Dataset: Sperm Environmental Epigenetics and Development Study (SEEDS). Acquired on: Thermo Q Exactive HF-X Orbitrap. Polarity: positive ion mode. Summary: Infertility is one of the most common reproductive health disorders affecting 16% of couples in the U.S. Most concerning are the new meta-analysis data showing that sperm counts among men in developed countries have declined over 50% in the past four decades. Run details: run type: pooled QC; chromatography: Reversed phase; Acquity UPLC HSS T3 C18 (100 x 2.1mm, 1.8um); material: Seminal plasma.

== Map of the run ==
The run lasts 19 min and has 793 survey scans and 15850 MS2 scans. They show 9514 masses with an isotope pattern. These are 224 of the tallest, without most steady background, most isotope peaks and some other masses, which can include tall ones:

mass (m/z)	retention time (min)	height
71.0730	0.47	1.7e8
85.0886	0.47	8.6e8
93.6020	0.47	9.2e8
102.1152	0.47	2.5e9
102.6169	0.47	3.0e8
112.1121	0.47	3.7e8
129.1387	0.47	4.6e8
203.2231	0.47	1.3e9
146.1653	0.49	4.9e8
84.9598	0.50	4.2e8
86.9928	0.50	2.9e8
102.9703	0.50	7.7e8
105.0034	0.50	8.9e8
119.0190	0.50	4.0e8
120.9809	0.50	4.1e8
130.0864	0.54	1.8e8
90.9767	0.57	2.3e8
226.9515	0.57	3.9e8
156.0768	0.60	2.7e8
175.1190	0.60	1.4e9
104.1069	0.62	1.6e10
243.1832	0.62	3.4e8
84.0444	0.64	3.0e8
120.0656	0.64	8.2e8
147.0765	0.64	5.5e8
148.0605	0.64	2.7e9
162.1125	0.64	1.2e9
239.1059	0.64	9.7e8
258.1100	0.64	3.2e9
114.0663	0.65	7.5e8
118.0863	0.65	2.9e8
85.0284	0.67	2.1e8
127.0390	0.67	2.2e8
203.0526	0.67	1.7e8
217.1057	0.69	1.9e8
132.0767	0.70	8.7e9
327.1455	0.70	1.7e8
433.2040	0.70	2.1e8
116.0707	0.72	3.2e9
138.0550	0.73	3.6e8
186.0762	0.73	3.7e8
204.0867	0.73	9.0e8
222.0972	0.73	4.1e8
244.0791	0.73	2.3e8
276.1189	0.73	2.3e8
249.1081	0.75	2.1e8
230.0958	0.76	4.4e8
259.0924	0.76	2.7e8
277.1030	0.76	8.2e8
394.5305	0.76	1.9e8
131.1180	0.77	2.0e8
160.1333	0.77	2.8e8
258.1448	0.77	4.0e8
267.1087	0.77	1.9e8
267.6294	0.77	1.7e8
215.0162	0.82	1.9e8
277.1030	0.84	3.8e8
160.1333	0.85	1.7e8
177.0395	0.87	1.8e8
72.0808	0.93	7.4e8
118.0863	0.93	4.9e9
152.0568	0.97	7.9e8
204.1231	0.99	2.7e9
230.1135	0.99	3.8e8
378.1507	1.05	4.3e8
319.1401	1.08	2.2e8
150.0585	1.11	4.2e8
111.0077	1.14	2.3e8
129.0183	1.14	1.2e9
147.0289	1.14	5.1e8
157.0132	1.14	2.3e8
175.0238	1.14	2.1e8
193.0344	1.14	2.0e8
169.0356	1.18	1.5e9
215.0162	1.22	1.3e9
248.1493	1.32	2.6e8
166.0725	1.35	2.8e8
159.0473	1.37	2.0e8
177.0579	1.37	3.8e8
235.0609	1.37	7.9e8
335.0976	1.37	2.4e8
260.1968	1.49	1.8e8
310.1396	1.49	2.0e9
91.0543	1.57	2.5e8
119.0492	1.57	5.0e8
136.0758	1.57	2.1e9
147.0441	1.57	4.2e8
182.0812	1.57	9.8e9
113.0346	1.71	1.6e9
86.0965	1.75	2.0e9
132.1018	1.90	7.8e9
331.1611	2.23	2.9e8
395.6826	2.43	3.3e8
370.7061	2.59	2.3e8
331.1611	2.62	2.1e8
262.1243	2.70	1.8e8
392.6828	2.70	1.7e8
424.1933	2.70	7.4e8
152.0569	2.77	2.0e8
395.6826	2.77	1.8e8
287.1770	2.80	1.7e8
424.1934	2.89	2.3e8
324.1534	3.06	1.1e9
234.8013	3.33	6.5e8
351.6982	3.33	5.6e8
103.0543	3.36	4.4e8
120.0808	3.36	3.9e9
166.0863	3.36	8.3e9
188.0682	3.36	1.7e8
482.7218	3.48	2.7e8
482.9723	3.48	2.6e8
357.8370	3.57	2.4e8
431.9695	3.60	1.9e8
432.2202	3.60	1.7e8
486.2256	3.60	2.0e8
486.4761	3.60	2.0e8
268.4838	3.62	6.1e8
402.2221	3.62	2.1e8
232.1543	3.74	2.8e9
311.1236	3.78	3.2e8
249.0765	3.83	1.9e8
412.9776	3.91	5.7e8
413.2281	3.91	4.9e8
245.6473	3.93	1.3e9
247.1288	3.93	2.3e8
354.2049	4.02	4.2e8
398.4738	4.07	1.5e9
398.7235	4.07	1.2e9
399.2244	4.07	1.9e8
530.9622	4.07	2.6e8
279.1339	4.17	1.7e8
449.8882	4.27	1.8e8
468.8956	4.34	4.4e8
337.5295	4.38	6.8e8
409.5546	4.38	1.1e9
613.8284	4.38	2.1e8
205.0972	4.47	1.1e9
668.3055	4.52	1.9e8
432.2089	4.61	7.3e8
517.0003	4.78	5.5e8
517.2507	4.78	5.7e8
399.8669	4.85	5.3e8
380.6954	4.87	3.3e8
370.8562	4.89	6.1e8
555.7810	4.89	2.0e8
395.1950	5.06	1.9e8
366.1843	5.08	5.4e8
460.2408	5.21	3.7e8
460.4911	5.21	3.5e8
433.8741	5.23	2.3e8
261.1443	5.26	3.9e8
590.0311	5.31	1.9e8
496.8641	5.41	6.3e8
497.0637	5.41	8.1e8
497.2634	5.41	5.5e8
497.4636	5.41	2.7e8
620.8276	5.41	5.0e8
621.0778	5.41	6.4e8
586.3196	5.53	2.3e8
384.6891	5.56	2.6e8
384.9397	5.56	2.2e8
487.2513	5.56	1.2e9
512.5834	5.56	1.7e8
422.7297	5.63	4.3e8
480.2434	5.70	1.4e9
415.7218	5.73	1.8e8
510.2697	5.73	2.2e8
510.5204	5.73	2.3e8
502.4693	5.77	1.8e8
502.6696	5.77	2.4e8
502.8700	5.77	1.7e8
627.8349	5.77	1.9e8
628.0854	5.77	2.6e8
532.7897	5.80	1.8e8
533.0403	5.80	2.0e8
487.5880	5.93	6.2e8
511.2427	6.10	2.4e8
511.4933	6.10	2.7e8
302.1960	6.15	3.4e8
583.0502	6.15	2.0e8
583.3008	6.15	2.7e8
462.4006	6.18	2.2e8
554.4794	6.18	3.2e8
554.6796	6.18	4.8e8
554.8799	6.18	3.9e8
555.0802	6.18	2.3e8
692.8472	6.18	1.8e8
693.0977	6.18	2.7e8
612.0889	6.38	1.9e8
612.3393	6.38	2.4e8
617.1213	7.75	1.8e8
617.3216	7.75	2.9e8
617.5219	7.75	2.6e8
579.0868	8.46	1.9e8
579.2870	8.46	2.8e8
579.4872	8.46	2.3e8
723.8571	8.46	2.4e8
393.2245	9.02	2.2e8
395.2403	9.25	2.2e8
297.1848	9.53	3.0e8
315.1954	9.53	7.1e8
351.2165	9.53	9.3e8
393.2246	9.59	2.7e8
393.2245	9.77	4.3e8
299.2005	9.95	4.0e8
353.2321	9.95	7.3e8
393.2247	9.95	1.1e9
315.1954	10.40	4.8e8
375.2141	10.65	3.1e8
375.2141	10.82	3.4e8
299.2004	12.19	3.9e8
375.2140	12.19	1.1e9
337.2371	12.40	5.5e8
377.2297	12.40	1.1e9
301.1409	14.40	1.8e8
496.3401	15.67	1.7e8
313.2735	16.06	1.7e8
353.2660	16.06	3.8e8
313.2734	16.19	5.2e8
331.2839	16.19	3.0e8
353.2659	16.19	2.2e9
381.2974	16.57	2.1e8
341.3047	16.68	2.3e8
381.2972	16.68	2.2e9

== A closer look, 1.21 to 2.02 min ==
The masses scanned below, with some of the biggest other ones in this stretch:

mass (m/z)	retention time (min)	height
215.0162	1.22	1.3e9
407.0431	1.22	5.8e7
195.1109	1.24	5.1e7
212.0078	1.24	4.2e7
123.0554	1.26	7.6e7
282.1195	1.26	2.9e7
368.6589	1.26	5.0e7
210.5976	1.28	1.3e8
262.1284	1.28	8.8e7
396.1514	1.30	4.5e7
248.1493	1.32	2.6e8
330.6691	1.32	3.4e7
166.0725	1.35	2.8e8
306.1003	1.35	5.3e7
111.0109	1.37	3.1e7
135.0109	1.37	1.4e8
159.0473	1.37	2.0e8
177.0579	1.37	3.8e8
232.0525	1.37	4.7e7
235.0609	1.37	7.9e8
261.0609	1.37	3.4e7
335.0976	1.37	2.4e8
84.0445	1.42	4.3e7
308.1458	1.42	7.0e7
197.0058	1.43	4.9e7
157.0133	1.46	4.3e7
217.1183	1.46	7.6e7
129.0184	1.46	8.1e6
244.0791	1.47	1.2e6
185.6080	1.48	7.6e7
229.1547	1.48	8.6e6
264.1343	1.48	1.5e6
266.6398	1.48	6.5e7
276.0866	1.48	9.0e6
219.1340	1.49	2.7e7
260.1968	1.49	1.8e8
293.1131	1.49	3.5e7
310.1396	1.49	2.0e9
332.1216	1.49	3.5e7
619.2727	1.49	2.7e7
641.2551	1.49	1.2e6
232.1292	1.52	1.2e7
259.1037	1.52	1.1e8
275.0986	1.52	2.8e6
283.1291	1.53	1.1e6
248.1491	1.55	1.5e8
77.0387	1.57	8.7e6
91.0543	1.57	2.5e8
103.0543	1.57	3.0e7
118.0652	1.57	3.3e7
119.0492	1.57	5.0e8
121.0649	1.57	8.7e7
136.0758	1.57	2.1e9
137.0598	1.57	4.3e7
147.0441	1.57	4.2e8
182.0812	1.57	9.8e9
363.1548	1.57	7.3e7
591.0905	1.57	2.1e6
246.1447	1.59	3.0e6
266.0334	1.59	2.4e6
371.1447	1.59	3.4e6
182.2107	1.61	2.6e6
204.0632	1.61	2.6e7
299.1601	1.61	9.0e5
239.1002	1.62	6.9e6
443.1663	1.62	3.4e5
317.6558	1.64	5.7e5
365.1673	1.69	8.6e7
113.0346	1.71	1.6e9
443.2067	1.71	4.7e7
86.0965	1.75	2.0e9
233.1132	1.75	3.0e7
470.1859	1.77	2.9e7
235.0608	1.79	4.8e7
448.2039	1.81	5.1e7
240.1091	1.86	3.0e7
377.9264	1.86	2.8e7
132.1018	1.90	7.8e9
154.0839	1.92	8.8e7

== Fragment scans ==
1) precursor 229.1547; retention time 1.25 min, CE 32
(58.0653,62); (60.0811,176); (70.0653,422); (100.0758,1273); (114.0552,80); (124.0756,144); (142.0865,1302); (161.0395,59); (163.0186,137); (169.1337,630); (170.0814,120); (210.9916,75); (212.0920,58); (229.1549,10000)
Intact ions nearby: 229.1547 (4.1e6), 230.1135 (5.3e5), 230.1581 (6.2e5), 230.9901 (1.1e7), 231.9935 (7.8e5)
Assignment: The ion is C11H21N2O3+. Estimated probability 0.90.
Annotated peaks: 229.1549: C11H21N2O3+ (precursor); 170.0814: C8H12NO3+ (C3H9N lost); 169.1337: C9H17N2O+ (C2H4O2 lost); 142.0865: C7H12NO2+ (C4H9NO lost); 124.0756: C7H10NO+; 114.0552: C5H8NO2+; 100.0758: C5H10NO+; 70.0653: C4H8N+; 60.0811: C3H10N+; 58.0653: C3H8N+
Structure candidates, most likely first: Tmap, CC(C(=O)N1CCCC1C(=O)[O-])[N+](C)(C)C as [M]+ (0.09); C[N+](C)(C)CC(=O)N1CCCC1CC(=O)O as [M]+ (in silico) (0.06); not listed (0.85)

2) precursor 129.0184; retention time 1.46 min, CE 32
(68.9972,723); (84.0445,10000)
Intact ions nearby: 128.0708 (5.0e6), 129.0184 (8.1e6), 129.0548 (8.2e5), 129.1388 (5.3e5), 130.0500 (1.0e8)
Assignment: The ion is C5H5O4+. Another ion of the same compound would help confirm this. Much of the strong signal is not assigned to this ion.

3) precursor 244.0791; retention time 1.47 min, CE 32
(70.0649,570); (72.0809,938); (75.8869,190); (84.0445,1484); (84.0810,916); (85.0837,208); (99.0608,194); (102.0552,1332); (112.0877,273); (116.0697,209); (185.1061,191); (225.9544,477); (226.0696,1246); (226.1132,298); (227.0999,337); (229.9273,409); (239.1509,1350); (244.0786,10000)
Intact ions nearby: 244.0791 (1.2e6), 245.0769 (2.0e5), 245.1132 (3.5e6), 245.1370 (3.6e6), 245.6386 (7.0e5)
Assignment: Ion C8H15NNaO6+, likely [M+Na]+ of C8H15NO6; structure open. Estimated probability 0.74.
Annotated peaks: 244.0786: C8H15NNaO6+ (precursor); 226.0696: C8H13NNaO5+ (H2O lost); 116.0697: C5H10NO2+; 102.0552: C4H8NO2+; 84.0810: C5H10N+; 84.0445: C4H6NO+; 72.0809: C4H10N+; 70.0649: C4H8N+

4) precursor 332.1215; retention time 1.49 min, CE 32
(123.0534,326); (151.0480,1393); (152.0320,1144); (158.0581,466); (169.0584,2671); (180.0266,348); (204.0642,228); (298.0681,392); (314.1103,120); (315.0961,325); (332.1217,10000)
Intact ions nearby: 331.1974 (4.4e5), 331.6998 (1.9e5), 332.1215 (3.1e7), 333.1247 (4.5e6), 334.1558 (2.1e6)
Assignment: [M+Na]+ of C14H19N3O5; probably tyrosylglutamine, NC(=O)CCC(NC(=O)C(N)Cc1ccc(O)cc1)C(=O)O or a near isomer. Estimated probability 0.74. Class: Carboxylic acids and derivatives.
Annotated peaks: 332.1217: C14H19N3NaO5+ (precursor); 315.0961: C14H16N2NaO5+ (NH3 lost); 204.0642: C9H11NNaO3+; 180.0266: C6H7NNaO4+; 169.0584: C5H10N2NaO3+; 158.0581: C8H9NNaO+; 152.0320: C5H7NNaO3+; 151.0480: C5H8N2NaO2+; 123.0534: C4H8N2NaO+

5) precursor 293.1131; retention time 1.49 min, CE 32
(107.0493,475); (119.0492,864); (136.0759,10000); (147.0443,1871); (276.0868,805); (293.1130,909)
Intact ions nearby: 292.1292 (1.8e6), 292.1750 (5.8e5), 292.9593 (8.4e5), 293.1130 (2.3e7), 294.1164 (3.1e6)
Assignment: Ion C14H17N2O5+, likely [M+H]+ of C14H16N2O5; structure open. Estimated probability 0.75. Class: Carboxylic acids and derivatives.
Annotated peaks: 293.1130: C14H17N2O5+ (precursor); 276.0868: C14H14NO5+ (NH3 lost); 147.0443: C9H7O2+; 136.0759: C8H10NO+; 119.0492: C8H7O+; 107.0493: C7H7O+
Structure candidates, most likely first: NC(Cc1ccc(O)cc1)C(=O)N1C(=O)CCC1C(=O)O as [M+H]+ (in silico) (0.14); tyrosylglutamic acid, NC(Cc1ccc(O)cc1)C(=O)NC(CCC(=O)O)C(=O)O as [M+H-H2O]+ (0.12); not listed (0.74)

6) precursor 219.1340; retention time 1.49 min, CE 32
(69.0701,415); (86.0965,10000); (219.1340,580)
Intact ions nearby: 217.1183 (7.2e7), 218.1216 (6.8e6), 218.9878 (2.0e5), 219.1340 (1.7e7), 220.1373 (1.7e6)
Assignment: The ion is C9H19N2O4+. Estimated probability 0.99.
Annotated peaks: 219.1340: C9H19N2O4+ (precursor); 86.0965: C5H12N+; 69.0701: C5H9+

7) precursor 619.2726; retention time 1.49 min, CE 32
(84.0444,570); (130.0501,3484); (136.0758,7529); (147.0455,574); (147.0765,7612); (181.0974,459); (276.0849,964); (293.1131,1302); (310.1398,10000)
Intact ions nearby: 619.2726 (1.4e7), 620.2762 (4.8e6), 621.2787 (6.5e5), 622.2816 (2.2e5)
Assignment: Elutes with scan 4, and together they fit one molecule, C14H19N3O5, as [M+Na]+ there and [2M+H]+ here. The ion is then C28H39N6O10+.
Annotated peaks: 310.1398: C14H20N3O5+; 293.1131: C14H17N2O5+; 181.0974: C9H13N2O2+; 147.0765: C5H11N2O3+; 136.0758: C8H10NO+; 130.0501: C5H8NO3+; 84.0444: C4H6NO+

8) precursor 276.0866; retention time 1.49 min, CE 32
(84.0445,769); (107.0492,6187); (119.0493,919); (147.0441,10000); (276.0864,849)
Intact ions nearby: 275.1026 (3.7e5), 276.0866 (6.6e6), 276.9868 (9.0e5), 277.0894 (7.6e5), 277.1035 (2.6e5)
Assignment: Elutes with scan 5, and the two masses fit one molecule, C14H16N2O5, as [M+H]+ there and [M+H-NH3]+ here. The ion is then C14H14NO5+.
Annotated peaks: 276.0864: C14H14NO5+ (precursor); 147.0441: C9H7O2+; 119.0493: C8H7O+; 107.0492: C7H7O+; 84.0445: C4H6NO+
Structure candidates for C14H15NO6 [M+H-H2O]+, most likely first: O=C(O)CCC(NC(=O)C=Cc1ccc(O)cc1)C(=O)O (0.11); O=C(O)C1CCC(=O)N1C(Cc1ccc(O)cc1)C(=O)O (in silico) (0.03); not listed (0.86)

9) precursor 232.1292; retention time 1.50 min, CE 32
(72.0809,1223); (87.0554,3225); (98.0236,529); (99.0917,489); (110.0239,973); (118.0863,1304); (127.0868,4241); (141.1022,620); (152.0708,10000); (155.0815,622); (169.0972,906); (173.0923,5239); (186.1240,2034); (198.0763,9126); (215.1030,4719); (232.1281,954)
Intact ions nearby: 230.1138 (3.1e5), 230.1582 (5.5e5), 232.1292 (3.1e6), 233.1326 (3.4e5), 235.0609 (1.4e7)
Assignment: Ion C9H18N3O4+, likely [M+H]+ of C9H17N3O4; structure open. Estimated probability 0.98.
Annotated peaks: 232.1281: C9H18N3O4+ (precursor); 215.1030: C9H15N2O4+ (NH3 lost); 186.1240: C8H16N3O2+ (CH2O2 lost); 173.0923: C7H13N2O3+ (C2H5NO lost); 169.0972: C8H13N2O2+ (CH5NO2 lost); 155.0815: C7H11N2O2+ (C2H7NO2 lost); 152.0708: C8H10NO2+; 141.1022: C7H13N2O+ (C2H5NO3 lost); 127.0868: C6H11N2O+; 118.0863: C5H12NO2+; 110.0239: C5H4NO2+; 99.0917: C5H11N2+; 98.0236: C4H4NO2+; 87.0554: C3H7N2O+; 72.0809: C4H10N+
Structure candidates for C9H17N3O4 [M+H]+, most likely first: Asn-Val, CC(C)C(NC(=O)C(N)CC(N)=O)C(=O)O (0.32); not listed (0.68)

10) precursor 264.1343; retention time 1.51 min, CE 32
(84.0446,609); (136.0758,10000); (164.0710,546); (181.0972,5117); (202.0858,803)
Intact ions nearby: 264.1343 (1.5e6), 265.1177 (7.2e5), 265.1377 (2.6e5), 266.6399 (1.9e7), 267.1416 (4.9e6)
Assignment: Ion C13H18N3O3+, likely [M+H]+ of C13H17N3O3; structure open. Estimated probability 0.78.
Annotated peaks: 202.0858: C12H12NO2+ (CH6N2O lost); 181.0972: C9H13N2O2+ (C4H5NO lost); 164.0710: C9H10NO2+; 136.0758: C8H10NO+; 84.0446: C4H6NO+
Structure candidates for C13H17N3O3 [M+H]+, most likely first: NC(Cc1ccc(O)cc1)C(=O)NC1CCC(=O)N1 (in silico) (0.10); not listed (0.90)

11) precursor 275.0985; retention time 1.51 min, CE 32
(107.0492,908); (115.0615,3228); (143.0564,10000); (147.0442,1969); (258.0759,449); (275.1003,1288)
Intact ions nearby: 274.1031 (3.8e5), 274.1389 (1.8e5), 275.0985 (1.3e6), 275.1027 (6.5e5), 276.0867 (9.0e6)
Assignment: Ion C9H15N4O6+, likely [M+H]+ of C9H14N4O6; structure open. Estimated probability 0.98.
Annotated peaks: 275.1003: C9H15N4O6+ (precursor); 143.0564: C4H7N4O2+; 107.0492: C7H7O+

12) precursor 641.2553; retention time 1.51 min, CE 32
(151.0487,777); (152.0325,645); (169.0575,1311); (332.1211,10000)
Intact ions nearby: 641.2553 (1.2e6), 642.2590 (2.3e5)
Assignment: Appears at about the same time as scan 4, and the two masses fit one molecule, C14H19N3O5, as [M+Na]+ there and [2M+Na]+ here. So this ion is probably C28H38N6NaO10+.
Annotated peaks: 152.0325: C5H7NNaO3+; 151.0487: C5H8N2NaO2+

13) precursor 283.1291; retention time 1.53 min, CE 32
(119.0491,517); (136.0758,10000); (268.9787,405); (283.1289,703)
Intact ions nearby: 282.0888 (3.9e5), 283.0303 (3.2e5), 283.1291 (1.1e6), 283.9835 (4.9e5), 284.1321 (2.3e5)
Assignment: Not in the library, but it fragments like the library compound (NC(Cc1ccc(O)cc1)C(=O)NC1CC(CO)C(O)C1O) offset by -28.0313 = -C2H4. That gives C13H18N2O5 ([M+H]+). The link is tentative.
Annotated peaks: 283.1289: C13H19N2O5+ (precursor); 136.0758: C8H10NO+; 119.0491: C8H7O+

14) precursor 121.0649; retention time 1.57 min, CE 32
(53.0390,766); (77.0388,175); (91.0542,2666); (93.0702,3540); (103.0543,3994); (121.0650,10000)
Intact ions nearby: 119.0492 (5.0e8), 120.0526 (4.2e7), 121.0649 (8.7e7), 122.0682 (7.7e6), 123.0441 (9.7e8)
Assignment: The ion is C8H9O+. May be an in-source fragment. Estimated probability 1.00.
Annotated peaks: 121.0650: C8H9O+ (precursor); 103.0543: C8H7+ (H2O lost); 93.0702: C7H9+ (CO lost); 91.0542: C7H7+ (CH2O lost); 77.0388: C6H5+ (C2H4O lost); 53.0390: C4H5+ (C4H4O lost)

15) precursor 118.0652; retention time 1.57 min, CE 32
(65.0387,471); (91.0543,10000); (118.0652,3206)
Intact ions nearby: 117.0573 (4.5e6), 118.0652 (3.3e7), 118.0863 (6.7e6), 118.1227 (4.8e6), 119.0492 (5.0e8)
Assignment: The ion is C8H8N+. Estimated probability 1.00. Class: Indoles and derivatives.
Annotated peaks: 118.0652: C8H8N+ (precursor); 91.0543: C7H7+ (HCN lost); 65.0387: C5H5+ (C3H3N lost)

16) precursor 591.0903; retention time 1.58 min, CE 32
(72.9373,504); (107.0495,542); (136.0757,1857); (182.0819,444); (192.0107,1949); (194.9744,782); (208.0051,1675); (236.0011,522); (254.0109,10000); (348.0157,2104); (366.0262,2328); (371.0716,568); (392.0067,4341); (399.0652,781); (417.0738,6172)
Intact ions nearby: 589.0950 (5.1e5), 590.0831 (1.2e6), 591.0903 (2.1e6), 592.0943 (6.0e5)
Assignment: By mass alone: 136.0757 C8H10NO+, 107.0495 C7H7O+. Possible markers: 136.0757 (tyrosine immonium). Formula: undetermined. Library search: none.

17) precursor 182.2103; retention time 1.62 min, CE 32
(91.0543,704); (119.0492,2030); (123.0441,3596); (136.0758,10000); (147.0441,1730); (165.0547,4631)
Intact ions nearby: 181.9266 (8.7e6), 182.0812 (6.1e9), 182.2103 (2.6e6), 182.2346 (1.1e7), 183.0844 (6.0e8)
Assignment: Formula: undetermined. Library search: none. The spectrum may be mixed.

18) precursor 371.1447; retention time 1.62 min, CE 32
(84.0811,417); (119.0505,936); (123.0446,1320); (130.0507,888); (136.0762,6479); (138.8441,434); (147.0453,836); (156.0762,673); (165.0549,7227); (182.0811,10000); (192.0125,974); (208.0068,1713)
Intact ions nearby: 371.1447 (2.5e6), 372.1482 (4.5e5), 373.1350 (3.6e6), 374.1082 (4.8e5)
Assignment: By mass alone: 136.0762 C8H10NO+, 123.0446 C7H7O2+. Possible markers: 136.0762 (tyrosine immonium). Formula: undetermined. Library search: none.

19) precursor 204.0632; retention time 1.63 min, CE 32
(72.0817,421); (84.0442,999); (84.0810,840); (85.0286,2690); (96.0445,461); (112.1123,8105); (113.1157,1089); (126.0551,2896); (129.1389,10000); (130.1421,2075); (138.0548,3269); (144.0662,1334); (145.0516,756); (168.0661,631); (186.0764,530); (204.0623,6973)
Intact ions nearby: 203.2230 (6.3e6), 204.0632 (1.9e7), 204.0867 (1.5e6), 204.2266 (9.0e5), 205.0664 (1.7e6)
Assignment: The ion is C9H11NNaO3+. Another ion of the same compound would help confirm this.

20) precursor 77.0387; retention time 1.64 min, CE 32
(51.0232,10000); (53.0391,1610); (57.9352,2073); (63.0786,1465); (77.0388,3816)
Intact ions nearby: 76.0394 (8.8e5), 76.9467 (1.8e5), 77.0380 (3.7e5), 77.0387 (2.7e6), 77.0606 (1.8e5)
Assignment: Ion formula probably C6H5+. Estimated probability 0.89.
Annotated peaks: 77.0388: C6H5+ (precursor); 51.0232: C4H3+ (C2H2 lost)

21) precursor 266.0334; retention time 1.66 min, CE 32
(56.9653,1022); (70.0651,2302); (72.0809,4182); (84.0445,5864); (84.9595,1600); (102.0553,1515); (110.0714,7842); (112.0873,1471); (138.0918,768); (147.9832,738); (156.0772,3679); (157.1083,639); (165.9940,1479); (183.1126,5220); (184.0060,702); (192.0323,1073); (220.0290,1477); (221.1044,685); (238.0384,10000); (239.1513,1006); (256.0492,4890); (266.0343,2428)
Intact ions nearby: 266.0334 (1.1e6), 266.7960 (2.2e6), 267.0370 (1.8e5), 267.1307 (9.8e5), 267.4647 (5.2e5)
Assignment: Likely calcium adduct ion: CaC10H12NO5+. A better scan would help confirm this. Estimated probability 0.88.

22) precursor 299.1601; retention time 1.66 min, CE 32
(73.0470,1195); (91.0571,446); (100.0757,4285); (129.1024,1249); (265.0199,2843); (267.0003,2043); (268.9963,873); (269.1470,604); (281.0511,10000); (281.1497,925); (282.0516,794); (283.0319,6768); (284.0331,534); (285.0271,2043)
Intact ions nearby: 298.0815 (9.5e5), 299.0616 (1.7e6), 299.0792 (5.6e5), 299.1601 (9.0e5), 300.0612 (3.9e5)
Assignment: By mass alone: 129.1024 C6H13N2O+, 100.0757 C5H10NO+. Formula: undetermined. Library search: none. The spectrum may be mixed.

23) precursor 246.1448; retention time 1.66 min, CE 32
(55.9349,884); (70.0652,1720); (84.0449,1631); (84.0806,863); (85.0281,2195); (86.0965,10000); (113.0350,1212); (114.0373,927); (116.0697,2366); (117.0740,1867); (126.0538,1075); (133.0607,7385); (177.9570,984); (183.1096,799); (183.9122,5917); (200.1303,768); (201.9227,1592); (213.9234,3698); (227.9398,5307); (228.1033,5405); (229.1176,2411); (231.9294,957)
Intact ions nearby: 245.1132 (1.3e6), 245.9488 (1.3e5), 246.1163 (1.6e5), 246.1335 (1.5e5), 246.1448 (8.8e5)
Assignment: Precursor loses NH3 to 229.1176. By mass alone: 113.0350 C4H5N2O2+, 86.0965 C5H12N+, 85.0281 C4H5O2+, 84.0806 C5H10N+, 84.0449 C4H6NO+, 70.0652 C4H8N+. Possible markers: 86.0965 (leucine or isoleucine immonium), 84.0449 (glutamate or glutamine fragment), 70.0652 (proline immonium). Formula: undetermined. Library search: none.

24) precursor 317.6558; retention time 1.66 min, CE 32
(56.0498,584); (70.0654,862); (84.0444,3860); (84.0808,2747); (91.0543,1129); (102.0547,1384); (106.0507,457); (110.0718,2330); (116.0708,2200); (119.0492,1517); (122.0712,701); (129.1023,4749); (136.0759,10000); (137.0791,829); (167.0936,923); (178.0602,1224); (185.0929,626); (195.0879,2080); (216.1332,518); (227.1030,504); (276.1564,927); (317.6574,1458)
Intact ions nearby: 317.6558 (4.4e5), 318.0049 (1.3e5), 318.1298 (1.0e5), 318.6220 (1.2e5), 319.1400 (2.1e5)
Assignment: By mass alone: 116.0708 C5H10NO2+, 110.0718 C5H8N3+, 102.0547 C4H8NO2+, 91.0543 C7H7+, 84.0808 C5H10N+, 84.0444 C4H6NO+, 70.0654 C4H8N+, 56.0498 C3H6N+. Possible markers: 110.0718 (histidine immonium), 84.0808 (lysine or pipecolate immonium), 84.0444 (glutamate or glutamine fragment). Formula: undetermined. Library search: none.

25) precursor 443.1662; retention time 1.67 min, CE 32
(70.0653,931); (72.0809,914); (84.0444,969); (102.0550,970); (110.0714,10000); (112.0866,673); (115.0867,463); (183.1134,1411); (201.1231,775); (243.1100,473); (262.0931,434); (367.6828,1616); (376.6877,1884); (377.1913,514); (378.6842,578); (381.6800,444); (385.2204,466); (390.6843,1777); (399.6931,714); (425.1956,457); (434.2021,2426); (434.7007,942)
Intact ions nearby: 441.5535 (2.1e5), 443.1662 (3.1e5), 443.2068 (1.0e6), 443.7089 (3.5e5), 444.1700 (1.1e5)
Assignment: By mass alone: 112.0866 C5H10N3+, 110.0714 C5H8N3+, 102.0550 C4H8NO2+, 84.0444 C4H6NO+, 72.0809 C4H10N+, 70.0653 C4H8N+. Possible markers: 110.0714 (histidine immonium). Formula: undetermined. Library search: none. The spectrum may be mixed.

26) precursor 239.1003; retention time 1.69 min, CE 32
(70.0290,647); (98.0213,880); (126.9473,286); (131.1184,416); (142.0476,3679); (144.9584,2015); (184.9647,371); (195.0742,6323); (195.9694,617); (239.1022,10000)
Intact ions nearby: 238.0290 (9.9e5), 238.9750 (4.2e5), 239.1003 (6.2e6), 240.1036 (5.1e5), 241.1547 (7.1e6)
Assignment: By mass alone: 131.1184 C6H15N2O+, 70.0290 C3H4NO+. Formula: undetermined. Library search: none.

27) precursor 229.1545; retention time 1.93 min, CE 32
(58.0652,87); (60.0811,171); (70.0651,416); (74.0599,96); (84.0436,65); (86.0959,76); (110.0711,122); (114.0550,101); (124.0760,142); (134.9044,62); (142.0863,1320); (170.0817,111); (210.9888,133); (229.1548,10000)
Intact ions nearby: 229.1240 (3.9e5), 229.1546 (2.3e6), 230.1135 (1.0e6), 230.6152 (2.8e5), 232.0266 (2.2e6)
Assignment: Tentatively Tmap, CC(C(=O)N1CCCC1C(=O)[O-])[N+](C)(C)C (C11H21N2O3, [M]+). Estimated probability 0.69. Class: Carboxylic acids and derivatives.
Annotated peaks: 229.1548: C11H21N2O3+ (precursor); 170.0817: C8H12NO3+ (C3H9N lost); 142.0863: C7H12NO2+ (C4H9NO lost); 124.0760: C7H10NO+; 114.0550: C5H8NO2+; 86.0959: C5H12N+; 84.0436: C4H6NO+; 74.0599: C3H8NO+; 70.0651: C4H8N+; 60.0811: C3H10N+; 58.0652: C3H8N+
Structure candidates for C11H20N2O3 [M]+, most likely first: Tmap, CC(C(=O)N1CCCC1C(=O)[O-])[N+](C)(C)C (0.69); not listed (0.31)

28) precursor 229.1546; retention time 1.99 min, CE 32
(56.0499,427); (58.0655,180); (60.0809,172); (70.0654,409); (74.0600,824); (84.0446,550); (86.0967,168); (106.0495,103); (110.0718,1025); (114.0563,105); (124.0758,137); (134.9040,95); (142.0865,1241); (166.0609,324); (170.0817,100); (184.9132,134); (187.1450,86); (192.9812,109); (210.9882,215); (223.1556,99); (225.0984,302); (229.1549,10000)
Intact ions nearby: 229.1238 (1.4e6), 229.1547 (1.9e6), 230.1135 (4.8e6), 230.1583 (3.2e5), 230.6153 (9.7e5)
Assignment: Ion formula probably C11H21N2O3+. A better scan would help confirm this. Estimated probability 0.83.
Annotated peaks: 229.1549: C11H21N2O3+ (precursor); 187.1450: C9H19N2O2+ (C2H2O lost); 170.0817: C8H12NO3+ (C3H9N lost); 142.0865: C7H12NO2+ (C4H9NO lost); 124.0758: C7H10NO+; 106.0495: C3H8NO3+; 86.0967: C5H12N+; 84.0446: C4H6NO+; 74.0600: C3H8NO+; 70.0654: C4H8N+; 60.0809: C3H10N+; 58.0655: C3H8N+; 56.0499: C3H6N+

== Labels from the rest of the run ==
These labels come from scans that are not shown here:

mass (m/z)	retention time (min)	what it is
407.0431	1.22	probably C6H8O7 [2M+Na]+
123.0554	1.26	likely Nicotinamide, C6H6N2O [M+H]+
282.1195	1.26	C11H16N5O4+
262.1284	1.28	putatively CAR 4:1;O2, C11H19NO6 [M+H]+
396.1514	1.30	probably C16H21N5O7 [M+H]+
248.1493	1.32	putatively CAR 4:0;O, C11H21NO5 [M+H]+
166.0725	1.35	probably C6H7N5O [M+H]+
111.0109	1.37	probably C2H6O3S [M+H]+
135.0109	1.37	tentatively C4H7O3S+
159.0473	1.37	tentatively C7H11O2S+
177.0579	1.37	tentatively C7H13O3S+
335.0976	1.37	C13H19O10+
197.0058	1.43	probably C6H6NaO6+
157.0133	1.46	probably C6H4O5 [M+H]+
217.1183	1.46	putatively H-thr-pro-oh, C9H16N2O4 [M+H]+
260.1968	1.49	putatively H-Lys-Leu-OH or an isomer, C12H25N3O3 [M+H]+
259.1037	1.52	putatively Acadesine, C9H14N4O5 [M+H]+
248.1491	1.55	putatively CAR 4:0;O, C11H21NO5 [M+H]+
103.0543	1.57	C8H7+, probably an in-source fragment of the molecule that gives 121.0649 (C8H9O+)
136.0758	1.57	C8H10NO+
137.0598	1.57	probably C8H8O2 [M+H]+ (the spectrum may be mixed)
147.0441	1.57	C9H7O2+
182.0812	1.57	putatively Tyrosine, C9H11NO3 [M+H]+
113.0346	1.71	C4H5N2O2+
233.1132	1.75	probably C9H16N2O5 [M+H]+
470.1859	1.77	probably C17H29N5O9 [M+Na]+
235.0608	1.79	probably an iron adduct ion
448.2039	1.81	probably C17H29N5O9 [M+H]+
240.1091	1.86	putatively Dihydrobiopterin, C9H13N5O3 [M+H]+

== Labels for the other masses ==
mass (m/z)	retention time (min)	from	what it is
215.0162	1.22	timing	probably [M+Na]+ of the molecule that gives 407.0431 (C6H8O7)
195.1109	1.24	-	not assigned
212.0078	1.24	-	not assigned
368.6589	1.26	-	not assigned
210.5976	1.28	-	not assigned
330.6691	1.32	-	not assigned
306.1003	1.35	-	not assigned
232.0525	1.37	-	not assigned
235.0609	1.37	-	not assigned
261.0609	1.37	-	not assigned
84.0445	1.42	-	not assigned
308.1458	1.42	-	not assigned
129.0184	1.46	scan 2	probably C5H5O4+ (the spectrum may be mixed)
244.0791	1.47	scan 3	probably C8H15NO6 [M+Na]+
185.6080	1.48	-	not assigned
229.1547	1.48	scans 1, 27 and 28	tentatively Tmap, C11H21N2O3 [M]+
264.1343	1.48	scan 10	probably C13H17N3O3 [M+H]+
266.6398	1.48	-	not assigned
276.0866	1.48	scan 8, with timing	probably [M+H-NH3]+ of the molecule that gives 293.1131 (C14H16N2O5)
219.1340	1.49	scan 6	C9H19N2O4+
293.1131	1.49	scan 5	probably C14H16N2O5 [M+H]+
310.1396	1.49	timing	probably [M+H]+ of the molecule that gives 332.1216 (likely tyrosylglutamine or an isomer)
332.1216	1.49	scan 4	likely tyrosylglutamine or an isomer, C14H19N3O5 [M+Na]+
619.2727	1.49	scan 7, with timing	probably [2M+H]+ of the molecule that gives 332.1216 (likely tyrosylglutamine or an isomer)
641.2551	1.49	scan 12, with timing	probably [2M+Na]+ of the molecule that gives 332.1216 (likely tyrosylglutamine or an isomer)
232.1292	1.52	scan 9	probably C9H17N3O4 [M+H]+
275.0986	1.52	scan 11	probably C9H14N4O6 [M+H]+
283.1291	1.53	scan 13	probably C13H18N2O5 [M+H]+
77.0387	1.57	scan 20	tentatively C6H5+
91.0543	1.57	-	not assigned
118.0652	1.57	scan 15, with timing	probably [M+H-H2O]+ of the molecule that gives 136.0758 (C8H9NO)
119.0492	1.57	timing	probably [M+H-H2O]+ of the molecule that gives 137.0598 (C8H8O2)
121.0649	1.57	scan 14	C8H9O+
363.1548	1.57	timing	probably [2M+H]+ of the molecule that gives 182.0812 (putatively Tyrosine)
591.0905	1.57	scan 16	not assigned
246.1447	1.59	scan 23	not assigned
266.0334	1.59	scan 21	probably a calcium adduct ion
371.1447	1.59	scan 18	not assigned
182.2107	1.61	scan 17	not assigned
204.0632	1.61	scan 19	probably C9H11NNaO3+
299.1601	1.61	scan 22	not assigned
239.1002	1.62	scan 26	not assigned
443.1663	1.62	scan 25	not assigned
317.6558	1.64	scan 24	not assigned
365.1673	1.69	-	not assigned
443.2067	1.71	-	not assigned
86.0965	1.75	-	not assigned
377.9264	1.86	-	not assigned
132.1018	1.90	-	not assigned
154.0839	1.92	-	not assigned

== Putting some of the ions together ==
- At 1.22 min, 2 masses probably come from one molecule, C6H8O7: 407.0431 [2M+Na]+ and 215.0162 [M+Na]+.
- At 1.49 min, 4 masses probably come from one molecule, likely tyrosylglutamine or an isomer (C14H19N3O5): 332.1216 [M+Na]+, 310.1396 [M+H]+, 619.2727 [2M+H]+ and 641.2551 [2M+Na]+.
- At 1.49 min, 2 masses probably come from one molecule, C14H16N2O5: 293.1131 [M+H]+ and 276.0866 [M+H-NH3]+.
- At 1.57 min, 2 masses probably come from one molecule, putatively Tyrosine (C9H11NO3): 182.0812 [M+H]+ and 363.1548 [2M+H]+.
- At 1.57 min, 2 masses probably come from one molecule, C8H8O2: 137.0598 [M+H]+ and 119.0492 [M+H-H2O]+.
- At 1.57 min, 2 masses probably come from one molecule, C8H9NO: 136.0758 [M+H]+ and 118.0652 [M+H-H2O]+.